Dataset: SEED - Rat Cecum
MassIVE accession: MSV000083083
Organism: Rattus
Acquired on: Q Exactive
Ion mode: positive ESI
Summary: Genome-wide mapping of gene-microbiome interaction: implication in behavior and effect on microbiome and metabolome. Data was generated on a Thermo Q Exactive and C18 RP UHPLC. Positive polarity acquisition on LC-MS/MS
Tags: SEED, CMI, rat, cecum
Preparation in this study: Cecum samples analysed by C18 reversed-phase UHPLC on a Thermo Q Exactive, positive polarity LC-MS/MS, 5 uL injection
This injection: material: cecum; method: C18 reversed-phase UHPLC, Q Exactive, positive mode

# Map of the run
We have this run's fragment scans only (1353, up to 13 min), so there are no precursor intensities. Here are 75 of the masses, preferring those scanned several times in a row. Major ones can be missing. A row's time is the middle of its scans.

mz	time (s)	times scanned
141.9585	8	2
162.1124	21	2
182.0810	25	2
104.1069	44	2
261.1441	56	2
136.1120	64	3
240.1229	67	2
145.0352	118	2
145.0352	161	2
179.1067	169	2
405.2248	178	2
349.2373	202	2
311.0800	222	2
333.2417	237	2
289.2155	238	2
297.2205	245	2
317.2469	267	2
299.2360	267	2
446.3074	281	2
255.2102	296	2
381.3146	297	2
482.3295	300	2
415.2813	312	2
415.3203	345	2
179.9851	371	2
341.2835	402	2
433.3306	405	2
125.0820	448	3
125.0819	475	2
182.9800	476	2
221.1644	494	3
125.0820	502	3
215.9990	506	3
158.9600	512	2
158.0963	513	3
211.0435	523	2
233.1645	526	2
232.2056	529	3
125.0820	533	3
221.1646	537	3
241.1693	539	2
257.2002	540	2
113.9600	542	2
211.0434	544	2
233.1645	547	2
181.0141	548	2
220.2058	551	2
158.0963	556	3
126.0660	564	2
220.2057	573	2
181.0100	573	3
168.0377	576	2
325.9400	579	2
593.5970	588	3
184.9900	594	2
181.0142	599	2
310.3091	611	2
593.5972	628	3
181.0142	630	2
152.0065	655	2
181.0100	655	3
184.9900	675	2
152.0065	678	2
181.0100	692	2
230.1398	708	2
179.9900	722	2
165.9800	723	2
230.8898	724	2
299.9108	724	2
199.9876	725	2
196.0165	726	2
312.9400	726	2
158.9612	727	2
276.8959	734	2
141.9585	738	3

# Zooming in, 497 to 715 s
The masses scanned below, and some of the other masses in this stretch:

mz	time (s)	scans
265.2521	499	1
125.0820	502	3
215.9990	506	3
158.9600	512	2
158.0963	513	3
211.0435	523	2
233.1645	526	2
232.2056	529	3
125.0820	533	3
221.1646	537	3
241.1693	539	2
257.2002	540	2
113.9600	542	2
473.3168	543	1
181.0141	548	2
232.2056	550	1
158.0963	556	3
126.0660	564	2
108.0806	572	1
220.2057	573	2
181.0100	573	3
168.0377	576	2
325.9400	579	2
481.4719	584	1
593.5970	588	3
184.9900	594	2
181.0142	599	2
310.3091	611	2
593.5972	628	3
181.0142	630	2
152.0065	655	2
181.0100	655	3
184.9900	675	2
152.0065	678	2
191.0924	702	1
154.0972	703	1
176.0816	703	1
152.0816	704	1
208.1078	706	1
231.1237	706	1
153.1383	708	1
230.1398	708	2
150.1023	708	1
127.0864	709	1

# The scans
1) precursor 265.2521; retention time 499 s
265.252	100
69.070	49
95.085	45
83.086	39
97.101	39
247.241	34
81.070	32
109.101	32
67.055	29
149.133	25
Composition C18H33O+; not identified further. Likely class: Fatty Acyls.
Peaks:
  265.252 C18H33O+ precursor
  247.241 C18H31+ (H2O lost)
  149.133 C11H17+
  109.101 C8H13+
  97.101 C7H13+
  95.085 C7H11+
  83.086 C6H11+
  81.070 C6H9+
  69.070 C5H9+
  67.055 C5H7+

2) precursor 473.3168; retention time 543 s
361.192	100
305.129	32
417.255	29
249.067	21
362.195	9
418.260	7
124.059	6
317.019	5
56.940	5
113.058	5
C29H46O3P+; most likely C29H45O3P as [M+H]+. No structure assigned.
Peaks:
  417.255 C25H38O3P+ (C4H8 lost)
  361.192 C21H30O3P+
  305.129 C17H22O3P+
  249.067 C13H14O3P+
Possible structures for C29H45O3P [M+H]+ (probability):
  CC(C)(C)c1ccc(OP(C)(=O)Oc2ccc(C(C)(C)C)cc2C(C)(C)C)c(C(C)(C)C)c1, p=0.25
  bis(2,4-ditert-butylphenyl) methyl phosphite, COP(Oc1ccc(C(C)(C)C)cc1C(C)(C)C)Oc1ccc(C(C)(C)C)cc1C(C)(C)C, p=0.14
  Cc1cc(C(C)(C)C)c(OP(O)Oc2ccc(C(C)(C)C)cc2C(C)(C)C)c(C(C)(C)C)c1, p=0.11
  other, p=0.50

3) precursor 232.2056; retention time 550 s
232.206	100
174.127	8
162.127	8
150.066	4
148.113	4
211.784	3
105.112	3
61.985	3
Composition C16H26N+; not identified further.
Peaks:
  232.206 C16H26N+ precursor
  174.127 C12H16N+ (C4H10 lost)
  162.127 C11H16N+ (C5H10 lost)
  148.113 C10H14N+ (C6H12 lost)
Possible structures for C16H25N [M+H]+ (probability):
  N-[2,6-di(propan-2-yl)phenyl]-2-methylpropan-1-imine, CC(C)C=Nc1c(C(C)C)cccc1C(C)C, p=0.11
  CC1=CC2C(C(C)C)CCC(C)(C#N)C2CC1, p=0.04
  other, p=0.85

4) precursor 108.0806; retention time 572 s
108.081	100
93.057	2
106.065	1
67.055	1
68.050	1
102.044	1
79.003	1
Composition C7H10N+; not identified further. Likely class: Pyridines and derivatives.
Peaks:
  108.081 C7H10N+ precursor
  93.057 C6H7N+•
  68.050 C4H6N+ (C3H4 lost)
  67.055 C5H7+ (C2H3N lost)

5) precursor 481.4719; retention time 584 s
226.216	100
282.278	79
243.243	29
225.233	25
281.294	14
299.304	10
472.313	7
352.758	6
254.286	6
C30H61N2O2+; most likely C30H60N2O2 as [M+H]+. No structure assigned.
Peaks:
  282.278 C18H36NO+
  243.243 C14H31N2O+
  226.216 C14H28NO+
  225.233 C14H29N2+
Possible structures for C30H60N2O2 [M+H]+ (probability):
  CCCCCCCCCCCCCCCC(=O)NCCNC(=O)CCCCCCCCCCC (in silico), p=0.18
  other, p=0.82

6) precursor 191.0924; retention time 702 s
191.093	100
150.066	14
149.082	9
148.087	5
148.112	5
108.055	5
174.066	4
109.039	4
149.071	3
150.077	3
Composition C9H11N4O+; not identified further.
Peaks:
  191.093 C9H11N4O+ precursor
  174.066 C9H8N3O+ (NH3 lost)
  150.066 C7H8N3O+ (C2H3N lost)
  149.082 C7H9N4+ (C2H2O lost)
  149.071 C8H9N2O+ (CH2N2 lost)
  148.087 C8H10N3+ (HNCO lost)
  109.039 C5H5N2O+ (C4H6N2 lost)
  108.055 C5H6N3+ (C4H5NO lost)

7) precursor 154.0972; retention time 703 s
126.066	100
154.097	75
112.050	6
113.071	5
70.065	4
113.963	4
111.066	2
Composition C7H12N3O+; not identified further.
Peaks:
  154.097 C7H12N3O+ precursor
  126.066 C5H8N3O+ (C2H4 lost)
  113.071 C5H9N2O+ (C2H3N lost)
  112.050 C4H6N3O+ (C3H6 lost)
  70.065 C4H8N+ (C3H4N2O lost)

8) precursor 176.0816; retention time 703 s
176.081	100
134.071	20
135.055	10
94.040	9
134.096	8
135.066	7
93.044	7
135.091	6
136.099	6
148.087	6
Composition C9H10N3O+; not identified further.
Peaks:
  176.081 C9H10N3O+ precursor
  148.087 C8H10N3+ (CO lost)
  135.055 C7H7N2O+ (C2H3N lost)
  134.071 C7H8N3+ (C2H2O lost)
  94.040 C4H4N3+ (C5H6O lost)
  93.044 C5H5N2+ (C4H5NO lost)

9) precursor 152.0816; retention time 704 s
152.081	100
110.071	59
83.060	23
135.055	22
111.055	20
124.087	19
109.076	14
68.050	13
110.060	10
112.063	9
Composition C7H10N3O+; not identified further.
Peaks:
  152.081 C7H10N3O+ precursor
  135.055 C7H7N2O+ (NH3 lost)
  124.087 C6H10N3+ (CO lost)
  111.055 C5H7N2O+ (C2H3N lost)
  110.071 C5H8N3+ (C2H2O lost)
  110.060 C6H8NO+ (CH2N2 lost)
  109.076 C6H9N2+ (HNCO lost)
  83.060 C4H7N2+ (C3H3NO lost)
  68.050 C4H6N+ (C3H4N2O lost)

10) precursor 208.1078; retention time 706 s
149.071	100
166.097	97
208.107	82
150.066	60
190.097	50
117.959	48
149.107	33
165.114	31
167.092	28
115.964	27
Best ion formula, uncertain: C10H14N3O2+.
Peaks:
  208.107 C10H14N3O2+ precursor
  190.097 C10H12N3O+ (H2O lost)
  166.097 C8H12N3O+ (C2H2O lost)
  150.066 C7H8N3O+ (C3H6O lost)
  149.107 C9H13N2+ (CHNO2 lost)
  149.071 C8H9N2O+ (C2H5NO lost)

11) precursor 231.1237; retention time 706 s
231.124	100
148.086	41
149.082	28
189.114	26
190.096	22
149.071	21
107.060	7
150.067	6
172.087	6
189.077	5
Composition C12H15N4O+; not identified further.
Peaks:
  231.124 C12H15N4O+ precursor
  189.114 C10H13N4+ (C2H2O lost)
  189.077 C9H9N4O+ (C3H6 lost)
  172.087 C10H10N3+ (C2H5NO lost)
  150.067 C7H8N3O+ (C5H7N lost)
  149.082 C7H9N4+ (C5H6O lost)
  149.071 C8H9N2O+ (C4H6N2 lost)
  148.086 C8H10N3+ (C4H5NO lost)
  107.060 C6H7N2+

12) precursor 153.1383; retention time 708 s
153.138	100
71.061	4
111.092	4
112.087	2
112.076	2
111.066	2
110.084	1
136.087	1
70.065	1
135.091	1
Composition C9H17N2+; not identified further.
Peaks:
  153.138 C9H17N2+ precursor
  111.092 C6H11N2+ (C3H6 lost)
  71.061 C3H7N2+ (C6H10 lost)
  70.065 C4H8N+ (C5H9N lost)

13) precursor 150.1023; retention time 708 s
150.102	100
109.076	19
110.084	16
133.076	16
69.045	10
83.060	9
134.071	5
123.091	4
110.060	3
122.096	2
Composition C8H12N3+; not identified further.
Peaks:
  150.102 C8H12N3+ precursor
  134.071 C7H8N3+ (CH4 lost)
  133.076 C8H9N2+ (NH3 lost)
  123.091 C7H11N2+ (HCN lost)
  109.076 C6H9N2+ (C2H3N lost)
  83.060 C4H7N2+ (C4H5N lost)
  69.045 C3H5N2+ (C5H7N lost)

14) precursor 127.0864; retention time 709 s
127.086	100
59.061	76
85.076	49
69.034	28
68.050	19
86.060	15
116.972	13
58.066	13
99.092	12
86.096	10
C6H11N2O+; most likely C6H10N2O as [M+H]+. No structure assigned.
Peaks:
  127.086 C6H11N2O+ precursor
  99.092 C5H11N2+ (CO lost)
  86.060 C4H8NO+ (C2H3N lost)
  85.076 C4H9N2+ (C2H2O lost)
  69.034 C4H5O+ (C2H6N2 lost)
  68.050 C4H6N+ (C2H5NO lost)
  59.061 C2H7N2+ (C4H4O lost)
  58.066 C3H8N+ (C3H3NO lost)
Possible structures for C6H10N2O [M+H]+ (probability):
  2,4-dimethyl-4,5-dihydro-1H-pyrimidin-6-one, CC1=NC(C)CC(=O)N1, p=0.45
  2-methyl-1,4,5,6-tetrahydro-1,3-diazepin-7-one, CC1=NCCCC(=O)N1, p=0.06
  other, p=0.49

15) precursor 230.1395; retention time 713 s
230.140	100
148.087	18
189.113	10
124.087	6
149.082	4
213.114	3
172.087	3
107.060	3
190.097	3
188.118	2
Composition C12H16N5+; not identified further.
Peaks:
  230.140 C12H16N5+ precursor
  213.114 C12H13N4+ (NH3 lost)
  189.113 C10H13N4+ (C2H3N lost)
  188.118 C11H14N3+ (CH2N2 lost)
  172.087 C10H10N3+ (C2H6N2 lost)
  149.082 C7H9N4+ (C5H7N lost)
  148.087 C8H10N3+ (C4H6N2 lost)
  124.087 C6H10N3+
  107.060 C6H7N2+

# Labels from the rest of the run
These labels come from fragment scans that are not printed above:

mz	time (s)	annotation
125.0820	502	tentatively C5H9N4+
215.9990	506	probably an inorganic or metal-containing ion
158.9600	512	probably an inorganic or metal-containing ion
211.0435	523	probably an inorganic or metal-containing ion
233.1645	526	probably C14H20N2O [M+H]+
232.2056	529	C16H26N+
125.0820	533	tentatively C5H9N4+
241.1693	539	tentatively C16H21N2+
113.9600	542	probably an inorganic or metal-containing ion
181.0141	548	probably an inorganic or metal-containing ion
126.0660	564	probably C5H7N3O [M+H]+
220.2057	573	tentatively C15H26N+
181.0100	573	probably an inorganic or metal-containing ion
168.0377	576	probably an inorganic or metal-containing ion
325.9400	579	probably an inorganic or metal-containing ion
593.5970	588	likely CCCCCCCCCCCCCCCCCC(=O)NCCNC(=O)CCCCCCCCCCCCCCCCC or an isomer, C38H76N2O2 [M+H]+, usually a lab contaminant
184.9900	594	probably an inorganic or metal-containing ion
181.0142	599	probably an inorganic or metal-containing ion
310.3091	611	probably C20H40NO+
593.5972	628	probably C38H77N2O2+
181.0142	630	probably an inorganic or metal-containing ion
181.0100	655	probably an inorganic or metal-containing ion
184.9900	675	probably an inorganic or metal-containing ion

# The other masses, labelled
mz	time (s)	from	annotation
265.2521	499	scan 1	C18H33O+
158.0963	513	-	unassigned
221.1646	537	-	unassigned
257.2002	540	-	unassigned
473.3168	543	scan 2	probably C29H45O3P [M+H]+
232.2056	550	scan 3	C16H26N+
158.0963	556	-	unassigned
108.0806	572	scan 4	C7H10N+
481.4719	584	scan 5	probably C30H60N2O2 [M+H]+
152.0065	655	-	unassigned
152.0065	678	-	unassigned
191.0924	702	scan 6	C9H11N4O+
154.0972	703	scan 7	C7H12N3O+
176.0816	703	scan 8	C9H10N3O+
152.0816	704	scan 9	C7H10N3O+
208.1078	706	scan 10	tentatively C10H14N3O2+
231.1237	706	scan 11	C12H15N4O+
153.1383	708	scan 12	C9H17N2+
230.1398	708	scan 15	C12H16N5+
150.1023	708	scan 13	C8H12N3+
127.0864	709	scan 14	probably C6H10N2O [M+H]+